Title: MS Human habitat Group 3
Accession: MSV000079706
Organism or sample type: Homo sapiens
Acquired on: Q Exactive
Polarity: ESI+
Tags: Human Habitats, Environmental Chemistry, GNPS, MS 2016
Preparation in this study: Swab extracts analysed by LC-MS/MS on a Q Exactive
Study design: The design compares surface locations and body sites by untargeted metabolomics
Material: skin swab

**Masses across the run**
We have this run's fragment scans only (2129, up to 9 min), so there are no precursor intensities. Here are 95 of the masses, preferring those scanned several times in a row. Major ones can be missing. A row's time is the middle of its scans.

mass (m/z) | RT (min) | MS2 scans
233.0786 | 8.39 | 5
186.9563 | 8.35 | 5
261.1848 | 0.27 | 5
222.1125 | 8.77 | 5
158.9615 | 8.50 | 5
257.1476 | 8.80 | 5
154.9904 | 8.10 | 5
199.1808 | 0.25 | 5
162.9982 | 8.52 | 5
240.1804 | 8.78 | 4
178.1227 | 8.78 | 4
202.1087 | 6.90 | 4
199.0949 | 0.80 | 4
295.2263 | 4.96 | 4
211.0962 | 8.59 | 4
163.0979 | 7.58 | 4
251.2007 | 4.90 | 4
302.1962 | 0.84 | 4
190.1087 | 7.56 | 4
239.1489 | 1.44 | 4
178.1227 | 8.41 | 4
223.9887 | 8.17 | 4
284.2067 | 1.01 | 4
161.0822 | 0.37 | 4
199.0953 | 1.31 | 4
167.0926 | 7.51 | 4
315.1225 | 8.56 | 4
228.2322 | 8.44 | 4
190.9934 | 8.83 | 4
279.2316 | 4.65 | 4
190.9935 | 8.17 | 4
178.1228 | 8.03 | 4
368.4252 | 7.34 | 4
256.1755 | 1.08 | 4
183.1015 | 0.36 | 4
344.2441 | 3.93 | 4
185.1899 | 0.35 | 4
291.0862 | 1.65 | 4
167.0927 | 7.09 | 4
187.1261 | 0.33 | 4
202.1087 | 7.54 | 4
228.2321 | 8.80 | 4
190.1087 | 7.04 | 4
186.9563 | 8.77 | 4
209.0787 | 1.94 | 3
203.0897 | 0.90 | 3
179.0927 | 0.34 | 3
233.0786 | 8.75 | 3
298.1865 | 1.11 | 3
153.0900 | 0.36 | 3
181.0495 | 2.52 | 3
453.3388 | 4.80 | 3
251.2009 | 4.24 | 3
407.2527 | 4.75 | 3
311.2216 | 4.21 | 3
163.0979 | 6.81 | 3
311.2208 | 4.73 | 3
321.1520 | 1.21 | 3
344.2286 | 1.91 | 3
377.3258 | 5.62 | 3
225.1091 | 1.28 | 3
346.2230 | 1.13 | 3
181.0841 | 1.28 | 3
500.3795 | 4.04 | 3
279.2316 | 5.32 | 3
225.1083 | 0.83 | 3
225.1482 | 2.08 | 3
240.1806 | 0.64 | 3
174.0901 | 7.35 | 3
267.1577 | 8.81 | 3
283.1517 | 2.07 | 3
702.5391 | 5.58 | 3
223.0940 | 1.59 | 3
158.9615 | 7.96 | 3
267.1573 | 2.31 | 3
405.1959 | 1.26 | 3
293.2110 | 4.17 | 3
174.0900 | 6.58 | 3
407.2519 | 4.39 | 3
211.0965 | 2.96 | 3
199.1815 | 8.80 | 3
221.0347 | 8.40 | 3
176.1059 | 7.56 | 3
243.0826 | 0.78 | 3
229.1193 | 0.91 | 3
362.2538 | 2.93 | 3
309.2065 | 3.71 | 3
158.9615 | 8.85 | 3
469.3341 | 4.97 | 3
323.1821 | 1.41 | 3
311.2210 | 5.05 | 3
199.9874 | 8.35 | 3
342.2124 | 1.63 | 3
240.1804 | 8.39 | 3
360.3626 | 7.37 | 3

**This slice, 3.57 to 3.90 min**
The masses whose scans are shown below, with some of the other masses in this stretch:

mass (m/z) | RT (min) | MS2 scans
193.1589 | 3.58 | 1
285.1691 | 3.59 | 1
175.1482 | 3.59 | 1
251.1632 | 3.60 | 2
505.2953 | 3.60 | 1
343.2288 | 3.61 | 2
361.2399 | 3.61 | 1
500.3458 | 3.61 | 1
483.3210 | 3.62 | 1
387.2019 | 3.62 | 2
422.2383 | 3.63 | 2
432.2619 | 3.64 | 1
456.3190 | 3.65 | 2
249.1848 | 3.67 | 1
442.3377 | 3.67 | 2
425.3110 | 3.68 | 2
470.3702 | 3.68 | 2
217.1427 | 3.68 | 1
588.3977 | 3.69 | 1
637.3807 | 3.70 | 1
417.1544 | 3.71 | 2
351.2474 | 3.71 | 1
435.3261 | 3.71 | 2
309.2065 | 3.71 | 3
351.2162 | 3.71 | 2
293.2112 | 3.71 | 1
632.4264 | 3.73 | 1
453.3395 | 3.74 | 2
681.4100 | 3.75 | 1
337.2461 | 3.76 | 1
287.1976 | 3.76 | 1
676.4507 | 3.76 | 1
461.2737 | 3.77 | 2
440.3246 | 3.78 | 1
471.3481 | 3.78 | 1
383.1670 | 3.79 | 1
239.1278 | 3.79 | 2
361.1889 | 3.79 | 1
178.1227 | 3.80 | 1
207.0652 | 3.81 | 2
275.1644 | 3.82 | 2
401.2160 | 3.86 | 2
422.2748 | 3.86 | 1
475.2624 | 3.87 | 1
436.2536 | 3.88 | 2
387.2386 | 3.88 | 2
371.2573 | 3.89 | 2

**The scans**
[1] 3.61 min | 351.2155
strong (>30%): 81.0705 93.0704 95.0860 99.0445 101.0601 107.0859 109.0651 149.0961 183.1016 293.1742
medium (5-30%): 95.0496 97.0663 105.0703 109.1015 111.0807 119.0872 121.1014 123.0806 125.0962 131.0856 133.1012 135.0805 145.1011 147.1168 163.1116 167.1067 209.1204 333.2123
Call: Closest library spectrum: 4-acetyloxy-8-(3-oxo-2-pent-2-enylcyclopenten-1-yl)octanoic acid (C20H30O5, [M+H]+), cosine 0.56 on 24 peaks; too weak to name it. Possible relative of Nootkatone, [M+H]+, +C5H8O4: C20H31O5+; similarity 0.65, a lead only. Ranked ion formulas (unconfirmed): C20H31O5+, score 0.37. Fragments with one fitting formula: 147.1168 C11H15+, 145.1011 C11H13+, 131.0856 C10H11+, 121.1014 C9H13+, 111.0807 C7H11O+, 109.1015 C8H13+, 109.0651 C7H9O+, 107.0859 C8H11+, 105.0703 C8H9+, 101.0601 C5H9O2+, 99.0445 C5H7O2+, 95.0860 C7H11+, 95.0496 C6H7O+, 93.0704 C7H9+, 81.0705 C6H9+.

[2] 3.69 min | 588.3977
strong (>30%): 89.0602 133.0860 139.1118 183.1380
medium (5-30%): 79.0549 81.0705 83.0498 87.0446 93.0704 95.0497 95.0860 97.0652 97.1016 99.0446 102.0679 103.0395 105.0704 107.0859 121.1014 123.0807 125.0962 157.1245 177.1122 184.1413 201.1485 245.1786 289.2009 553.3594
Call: Ion C27H58NO12+, likely [M+NH4]+ of C27H54O12; structure open.
Annotated peaks:
79.0549 C6H7+
81.0705 C6H9+
83.0498 C5H7O+
87.0446 C4H7O2+
89.0602 C4H9O2+
93.0704 C7H9+
95.0497 C6H7O+
95.0860 C7H11+
97.0652 C6H9O+
97.1016 C7H13+
99.0446 C5H7O2+
103.0395 C4H7O3+
105.0704 C8H9+
107.0859 C8H11+
121.1014 C9H13+
125.0962 C8H13O+
139.1118 C9H15O+
177.1122 C8H17O4+
183.1380 C11H19O2+
201.1485 C11H21O3+
245.1786 C16H23NO+•
289.2009 C15H29O5+
553.3594 C27H53O11+ loss of H2O + NH3

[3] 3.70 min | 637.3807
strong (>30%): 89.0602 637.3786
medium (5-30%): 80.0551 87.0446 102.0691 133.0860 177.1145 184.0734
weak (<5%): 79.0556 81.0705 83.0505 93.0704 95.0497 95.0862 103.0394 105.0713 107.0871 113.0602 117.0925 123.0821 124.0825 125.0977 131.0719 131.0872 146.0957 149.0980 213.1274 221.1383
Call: Ion C29H58NaO13+, likely [M+Na]+ of C29H58O13; structure open. This ion alone may not settle the call.
Annotated peaks:
81.0705 C6H9+
87.0446 C4H7O2+
89.0602 C4H9O2+
93.0704 C7H9+
95.0497 C6H7O+
95.0862 C7H11+
103.0394 C4H7O3+
113.0602 C6H9O2+
213.1274 C15H17O+
221.1383 C10H21O5+
637.3786 precursor

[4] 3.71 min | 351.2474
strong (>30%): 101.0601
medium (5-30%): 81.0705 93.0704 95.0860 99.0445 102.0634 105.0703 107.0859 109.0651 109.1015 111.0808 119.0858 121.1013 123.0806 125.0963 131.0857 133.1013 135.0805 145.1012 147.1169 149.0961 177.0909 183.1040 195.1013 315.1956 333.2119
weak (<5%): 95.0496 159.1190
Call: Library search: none. Ranked ion formulas (unconfirmed): C16H35N2O6+, score 0.09. Fragments with one fitting formula: 147.1169 C11H15+, 145.1012 C11H13+, 131.0857 C10H11+, 121.1013 C9H13+, 119.0858 C9H11+, 111.0808 C7H11O+, 109.1015 C8H13+, 109.0651 C7H9O+, 107.0859 C8H11+, 105.0703 C8H9+, 101.0601 C5H9O2+, 99.0445 C5H7O2+, 95.0860 C7H11+, 93.0704 C7H9+, 81.0705 C6H9+.

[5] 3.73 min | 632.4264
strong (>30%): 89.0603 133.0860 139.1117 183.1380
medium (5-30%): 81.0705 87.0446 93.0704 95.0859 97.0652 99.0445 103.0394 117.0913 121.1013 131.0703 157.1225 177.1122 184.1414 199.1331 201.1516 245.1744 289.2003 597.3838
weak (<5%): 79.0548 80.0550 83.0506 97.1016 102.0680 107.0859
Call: Elutes with scan 3, and the two masses fit one molecule, C29H58O13, as [M+Na]+ there and [M+NH4]+ here. Going by this scan only: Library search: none. Ranked ion formulas (unconfirmed): C35H58N3O7+, score 0.21; C33H63NO8P+, score 0.18. Fragments with one fitting formula: 121.1013 C9H13+, 117.0913 C6H13O2+, 103.0394 C4H7O3+, 99.0445 C5H7O2+, 97.0652 C6H9O+, 95.0859 C7H11+, 93.0704 C7H9+, 89.0603 C4H9O2+, 87.0446 C4H7O2+, 81.0705 C6H9+. Often a marker: 89.0603 (polyethylene glycol unit); isomers are possible.

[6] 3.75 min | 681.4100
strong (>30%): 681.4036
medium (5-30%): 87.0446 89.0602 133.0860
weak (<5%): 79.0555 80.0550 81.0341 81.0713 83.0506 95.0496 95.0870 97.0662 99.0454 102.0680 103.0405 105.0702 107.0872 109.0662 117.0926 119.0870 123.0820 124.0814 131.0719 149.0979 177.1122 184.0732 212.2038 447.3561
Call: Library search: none. No confident formula. Fragments with one fitting formula: 105.0702 C8H9+, 95.0496 C6H7O+, 89.0602 C4H9O2+, 87.0446 C4H7O2+, 81.0341 C5H5O+. Often a marker: 89.0602 (polyethylene glycol unit); isomers are possible.

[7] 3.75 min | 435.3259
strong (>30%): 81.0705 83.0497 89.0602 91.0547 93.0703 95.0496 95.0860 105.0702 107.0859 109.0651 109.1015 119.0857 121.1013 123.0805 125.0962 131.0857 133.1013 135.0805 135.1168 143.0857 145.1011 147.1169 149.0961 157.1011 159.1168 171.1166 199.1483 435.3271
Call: Composition C30H43O2+; not identified further. Class: Prenol lipids.
Annotated peaks:
81.0705 C6H9+
83.0497 C5H7O+
91.0547 C7H7+
93.0703 C7H9+
95.0496 C6H7O+
95.0860 C7H11+
105.0702 C8H9+
107.0859 C8H11+
109.0651 C7H9O+
109.1015 C8H13+
119.0857 C9H11+
121.1013 C9H13+
125.0962 C8H13O+
131.0857 C10H11+
135.0805 C9H11O+
135.1168 C10H15+
143.0857 C11H11+
145.1011 C11H13+
147.1169 C11H15+
149.0961 C10H13O+
157.1011 C12H13+
159.1168 C12H15+
171.1166 C13H15+
199.1483 C15H19+
435.3271 precursor

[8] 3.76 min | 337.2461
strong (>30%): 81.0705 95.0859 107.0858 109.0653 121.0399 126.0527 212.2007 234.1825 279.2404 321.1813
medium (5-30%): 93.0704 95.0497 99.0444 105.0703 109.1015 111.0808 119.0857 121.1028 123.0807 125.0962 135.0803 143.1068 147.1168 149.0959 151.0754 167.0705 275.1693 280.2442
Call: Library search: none. No confident formula. Fragments with one fitting formula: 119.0857 C9H11+, 111.0808 C7H11O+, 109.1015 C8H13+, 109.0653 C7H9O+, 107.0858 C8H11+, 105.0703 C8H9+, 99.0444 C5H7O2+, 95.0859 C7H11+, 95.0497 C6H7O+, 93.0704 C7H9+, 81.0705 C6H9+.

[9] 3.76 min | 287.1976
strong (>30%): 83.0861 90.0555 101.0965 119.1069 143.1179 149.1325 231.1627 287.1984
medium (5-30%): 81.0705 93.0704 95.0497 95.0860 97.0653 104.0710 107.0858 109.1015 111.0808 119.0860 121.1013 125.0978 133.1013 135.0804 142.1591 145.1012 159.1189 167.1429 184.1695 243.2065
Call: Tentative composition C14H27N2O4+.
Annotated peaks:
81.0705 C6H9+
83.0861 C6H11+
90.0555 C3H8NO2+ loss of C11H19NO2
93.0704 C7H9+ loss of C7H18N2O4
95.0497 C6H7O+ loss of C8H20N2O3
95.0860 C7H11+ loss of C7H16N2O4
97.0653 C6H9O+ loss of C8H18N2O3
101.0965 C6H13O+ loss of C8H14N2O3
104.0710 C4H10NO2+ loss of C10H17NO2
107.0858 C8H11+ loss of C6H16N2O4
109.1015 C8H13+ loss of C6H14N2O4
111.0808 C7H11O+ loss of C7H16N2O3
119.0860 C9H11+
119.1069 C6H15O2+ loss of C8H12N2O2
121.1013 C9H13+ loss of C5H14N2O4
135.0804 C9H11O+
142.1591 C9H20N+ loss of C5H7NO4
143.1179 C7H15N2O+ loss of C7H12O3
145.1012 C11H13+
149.1325 C11H17+ loss of C3H10N2O4
167.1429 C11H19O+ loss of C3H8N2O3
184.1695 C11H22NO+ loss of C3H5NO3
243.2065 C13H27N2O2+ loss of CO2
287.1984 precursor

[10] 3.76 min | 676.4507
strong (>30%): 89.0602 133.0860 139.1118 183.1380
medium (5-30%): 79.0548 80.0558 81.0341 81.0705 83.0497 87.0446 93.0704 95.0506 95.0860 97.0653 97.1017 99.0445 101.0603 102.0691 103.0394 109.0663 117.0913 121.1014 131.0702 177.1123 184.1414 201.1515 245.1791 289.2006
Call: Ion C31H66NO14+, likely [M+NH4]+ of C31H62O14; structure open.
Annotated peaks:
79.0548 C6H7+
81.0341 C5H5O+
81.0705 C6H9+
83.0497 C5H7O+
87.0446 C4H7O2+
89.0602 C4H9O2+
93.0704 C7H9+
95.0860 C7H11+
97.0653 C6H9O+
97.1017 C7H13+
99.0445 C5H7O2+
101.0603 C5H9O2+
103.0394 C4H7O3+
117.0913 C6H13O2+
121.1014 C9H13+
131.0702 C6H11O3+
139.1118 C9H15O+
177.1123 C8H17O4+
183.1380 C11H19O2+
201.1515 C14H19N+•
289.2006 C15H29O5+

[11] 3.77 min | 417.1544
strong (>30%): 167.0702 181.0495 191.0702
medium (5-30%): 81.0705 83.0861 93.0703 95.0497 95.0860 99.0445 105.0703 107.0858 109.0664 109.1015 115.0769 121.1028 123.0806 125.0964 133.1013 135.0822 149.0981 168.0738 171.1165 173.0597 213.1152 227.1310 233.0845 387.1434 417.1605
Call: Composition C22H25O8+; not identified further.
Annotated peaks:
81.0705 C6H9+
83.0861 C6H11+
93.0703 C7H9+
95.0497 C6H7O+
95.0860 C7H11+
99.0445 C5H7O2+
105.0703 C8H9+
107.0858 C8H11+
109.1015 C8H13+
125.0964 C8H13O+
167.0702 C9H11O3+
171.1165 C13H15+
173.0597 C11H9O2+
181.0495 C9H9O4+
191.0702 C11H11O3+
387.1434 C21H23O7+ loss of CH2O

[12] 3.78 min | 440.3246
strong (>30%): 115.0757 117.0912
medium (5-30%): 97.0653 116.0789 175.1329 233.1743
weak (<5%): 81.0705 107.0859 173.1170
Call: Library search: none. No confident formula. Fragments with one fitting formula: 117.0912 C6H13O2+, 115.0757 C6H11O2+, 97.0653 C6H9O+.

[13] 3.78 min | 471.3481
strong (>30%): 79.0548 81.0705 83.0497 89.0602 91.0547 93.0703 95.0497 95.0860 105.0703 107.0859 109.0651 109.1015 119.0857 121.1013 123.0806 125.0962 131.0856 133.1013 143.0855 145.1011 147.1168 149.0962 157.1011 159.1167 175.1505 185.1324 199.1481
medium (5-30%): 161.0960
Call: Composition C30H47O4+; not identified further.
Annotated peaks:
79.0548 C6H7+
81.0705 C6H9+
83.0497 C5H7O+
91.0547 C7H7+
93.0703 C7H9+
95.0497 C6H7O+
95.0860 C7H11+
105.0703 C8H9+
107.0859 C8H11+
109.0651 C7H9O+
109.1015 C8H13+
119.0857 C9H11+
121.1013 C9H13+
125.0962 C8H13O+
131.0856 C10H11+
143.0855 C11H11+
145.1011 C11H13+
147.1168 C11H15+
149.0962 C10H13O+
157.1011 C12H13+
159.1167 C12H15+
161.0960 C11H13O+
185.1324 C14H17+
199.1481 C15H19+

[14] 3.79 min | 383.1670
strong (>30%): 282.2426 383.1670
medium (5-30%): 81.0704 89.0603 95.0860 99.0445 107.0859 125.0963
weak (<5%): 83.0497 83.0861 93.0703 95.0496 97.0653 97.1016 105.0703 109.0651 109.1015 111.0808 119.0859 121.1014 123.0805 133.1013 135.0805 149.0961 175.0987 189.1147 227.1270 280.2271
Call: Ion C17H28NaO8+, likely [M+Na]+ of C17H28O8; structure open. This ion alone may not settle the call.
Annotated peaks:
81.0704 C6H9+
83.0497 C5H7O+
83.0861 C6H11+
89.0603 C4H9O2+
93.0703 C7H9+
95.0496 C6H7O+
95.0860 C7H11+
97.0653 C6H9O+
97.1016 C7H13+
99.0445 C5H7O2+
105.0703 C8H9+
107.0859 C8H11+
109.0651 C7H9O+
109.1015 C8H13+
111.0808 C7H11O+
119.0859 C9H11+
121.1014 C9H13+
125.0963 C8H13O+
135.0805 C9H11O+
149.0961 C10H13O+
227.1270 C10H20NaO4+ loss of C7H8O4
383.1670 precursor

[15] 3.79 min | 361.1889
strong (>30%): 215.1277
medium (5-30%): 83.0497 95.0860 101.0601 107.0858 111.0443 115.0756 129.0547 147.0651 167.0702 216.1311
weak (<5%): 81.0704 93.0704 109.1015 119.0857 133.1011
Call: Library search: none. No confident formula. Fragments with one fitting formula: 115.0756 C6H11O2+, 111.0443 C6H7O2+, 107.0858 C8H11+, 101.0601 C5H9O2+, 95.0860 C7H11+, 83.0497 C5H7O+.

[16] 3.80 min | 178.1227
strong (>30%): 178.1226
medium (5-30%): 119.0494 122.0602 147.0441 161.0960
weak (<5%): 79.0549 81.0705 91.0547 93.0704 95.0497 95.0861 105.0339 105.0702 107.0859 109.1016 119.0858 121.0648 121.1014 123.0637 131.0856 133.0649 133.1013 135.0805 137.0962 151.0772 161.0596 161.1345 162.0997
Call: Ion C11H16NO+, likely [M+H]+ of C11H15NO; structure open.
Annotated peaks:
79.0549 C6H7+ loss of C5H9NO
81.0705 C6H9+ loss of C5H7NO
91.0547 C7H7+ loss of C4H9NO
93.0704 C7H9+ loss of C4H7NO
95.0497 C6H7O+ loss of C5H9N
95.0861 C7H11+ loss of C4H5NO
105.0339 C7H5O+ loss of C4H11N
105.0702 C8H9+ loss of C3H7NO
107.0859 C8H11+ loss of C3H5NO
109.1016 C8H13+ loss of C3H3NO
119.0494 C8H7O+ loss of C3H9N
119.0858 C9H11+ loss of C2H5NO
121.0648 C8H9O+ loss of C3H7N
121.1014 C9H13+ loss of C2H3NO
122.0602 C7H8NO+ loss of C4H8
131.0856 C10H11+ loss of CH5NO
133.0649 C9H9O+ loss of C2H7N
135.0805 C9H11O+ loss of C2H5N
137.0962 C9H13O+ loss of C2H3N
161.0960 C11H13O+ loss of NH3
178.1226 precursor

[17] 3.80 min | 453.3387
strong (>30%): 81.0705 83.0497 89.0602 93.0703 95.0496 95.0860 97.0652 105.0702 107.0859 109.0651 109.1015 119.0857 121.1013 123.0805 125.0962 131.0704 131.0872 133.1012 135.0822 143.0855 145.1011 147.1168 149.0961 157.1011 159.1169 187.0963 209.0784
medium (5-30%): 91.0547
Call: Composition C30H45O3+; not identified further. A better scan would help confirm this.
Annotated peaks:
81.0705 C6H9+
83.0497 C5H7O+
91.0547 C7H7+
93.0703 C7H9+
95.0496 C6H7O+
95.0860 C7H11+
97.0652 C6H9O+
105.0702 C8H9+
107.0859 C8H11+
109.0651 C7H9O+
109.1015 C8H13+
119.0857 C9H11+
121.1013 C9H13+
125.0962 C8H13O+
131.0704 C6H11O3+
143.0855 C11H11+
145.1011 C11H13+
147.1168 C11H15+
149.0961 C10H13O+
157.1011 C12H13+
159.1169 C12H15+

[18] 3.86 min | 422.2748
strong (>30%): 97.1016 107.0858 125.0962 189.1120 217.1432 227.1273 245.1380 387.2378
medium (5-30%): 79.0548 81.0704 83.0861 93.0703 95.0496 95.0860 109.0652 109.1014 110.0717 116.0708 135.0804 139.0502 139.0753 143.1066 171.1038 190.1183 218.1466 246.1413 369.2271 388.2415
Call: Composition C20H40NO8+; not identified further.
Annotated peaks:
79.0548 C6H7+
81.0704 C6H9+
83.0861 C6H11+
93.0703 C7H9+
95.0496 C6H7O+
95.0860 C7H11+
97.1016 C7H13+
107.0858 C8H11+
109.0652 C7H9O+
109.1014 C8H13+
125.0962 C8H13O+
135.0804 C9H11O+
139.0753 C8H11O2+
143.1066 C8H15O2+
171.1038 C12H13N+•
189.1120 C9H17O4+
217.1432 C11H21O4+
227.1273 C12H19O4+
245.1380 C12H21O5+ loss of C8H19NO3
369.2271 C20H33O6+ loss of 2 H2O + NH3
387.2378 C20H35O7+ loss of H2O + NH3

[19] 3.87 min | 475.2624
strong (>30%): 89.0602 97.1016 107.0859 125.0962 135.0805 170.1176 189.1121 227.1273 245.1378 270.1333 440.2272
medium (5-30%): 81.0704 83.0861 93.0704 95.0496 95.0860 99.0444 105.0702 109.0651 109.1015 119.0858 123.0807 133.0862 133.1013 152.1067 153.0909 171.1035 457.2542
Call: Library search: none. Ranked ion formulas (unconfirmed): C22H39N2O9+, score 0.23. Mass differences fit H2O to 457.2542, H2O + NH3 to 440.2272. Fragments with one fitting formula: 119.0858 C9H11+, 109.1015 C8H13+, 109.0651 C7H9O+, 107.0859 C8H11+, 105.0702 C8H9+, 99.0444 C5H7O2+, 97.1016 C7H13+, 95.0860 C7H11+, 95.0496 C6H7O+, 93.0704 C7H9+, 89.0602 C4H9O2+, 83.0861 C6H11+, 81.0704 C6H9+. Often a marker: 89.0602 (polyethylene glycol unit); isomers are possible.

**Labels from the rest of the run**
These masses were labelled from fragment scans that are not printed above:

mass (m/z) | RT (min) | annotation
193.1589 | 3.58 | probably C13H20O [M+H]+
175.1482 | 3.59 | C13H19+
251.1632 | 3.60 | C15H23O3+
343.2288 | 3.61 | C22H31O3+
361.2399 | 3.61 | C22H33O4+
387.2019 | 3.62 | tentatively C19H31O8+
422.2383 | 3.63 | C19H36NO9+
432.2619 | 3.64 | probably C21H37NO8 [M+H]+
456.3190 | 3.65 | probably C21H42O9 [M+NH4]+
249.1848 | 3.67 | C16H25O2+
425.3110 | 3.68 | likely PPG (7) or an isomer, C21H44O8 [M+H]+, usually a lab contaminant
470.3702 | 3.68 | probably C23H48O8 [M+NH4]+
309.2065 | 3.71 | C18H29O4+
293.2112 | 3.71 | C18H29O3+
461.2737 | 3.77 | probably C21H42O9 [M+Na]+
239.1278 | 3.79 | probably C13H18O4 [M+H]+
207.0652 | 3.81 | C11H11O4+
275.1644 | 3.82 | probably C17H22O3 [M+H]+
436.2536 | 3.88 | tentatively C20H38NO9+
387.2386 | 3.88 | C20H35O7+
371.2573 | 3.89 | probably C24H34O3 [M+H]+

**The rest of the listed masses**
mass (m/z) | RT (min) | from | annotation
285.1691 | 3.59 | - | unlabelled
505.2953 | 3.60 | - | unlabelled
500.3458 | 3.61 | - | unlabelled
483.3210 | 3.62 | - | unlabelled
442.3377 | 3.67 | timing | probably [M+NH4]+ of the molecule that gives 425.3110 (likely PPG (7) or an isomer), usually a lab contaminant
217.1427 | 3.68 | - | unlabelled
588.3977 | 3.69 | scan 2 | probably C27H54O12 [M+NH4]+
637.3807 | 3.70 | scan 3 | probably C29H58O13 [M+Na]+
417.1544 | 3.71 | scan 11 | C22H25O8+
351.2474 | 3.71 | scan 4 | unlabelled
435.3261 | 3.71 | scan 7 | C30H43O2+
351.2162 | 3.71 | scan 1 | unlabelled
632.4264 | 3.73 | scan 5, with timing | probably [M+NH4]+ of the molecule that gives 637.3807 (C29H58O13)
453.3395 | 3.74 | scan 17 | probably C30H45O3+
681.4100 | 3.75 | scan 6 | unlabelled
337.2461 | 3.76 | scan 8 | unlabelled
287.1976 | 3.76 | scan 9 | tentatively C14H27N2O4+
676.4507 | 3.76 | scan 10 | probably C31H62O14 [M+NH4]+
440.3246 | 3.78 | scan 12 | unlabelled
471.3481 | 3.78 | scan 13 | C30H47O4+
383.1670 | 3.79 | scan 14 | probably C17H28O8 [M+Na]+
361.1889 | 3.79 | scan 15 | unlabelled
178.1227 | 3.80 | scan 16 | probably C11H15NO [M+H]+
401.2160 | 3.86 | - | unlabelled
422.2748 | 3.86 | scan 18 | C20H40NO8+
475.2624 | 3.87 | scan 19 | unlabelled

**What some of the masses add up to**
- At 3.68 min, 2 masses probably come from one molecule, likely PPG (7) or an isomer (C21H44O8), usually a lab contaminant: 425.3110 [M+H]+ and 442.3377 [M+NH4]+.
- At 3.70 min, 2 masses probably come from one molecule, C29H58O13: 637.3807 [M+Na]+ and 632.4264 [M+NH4]+.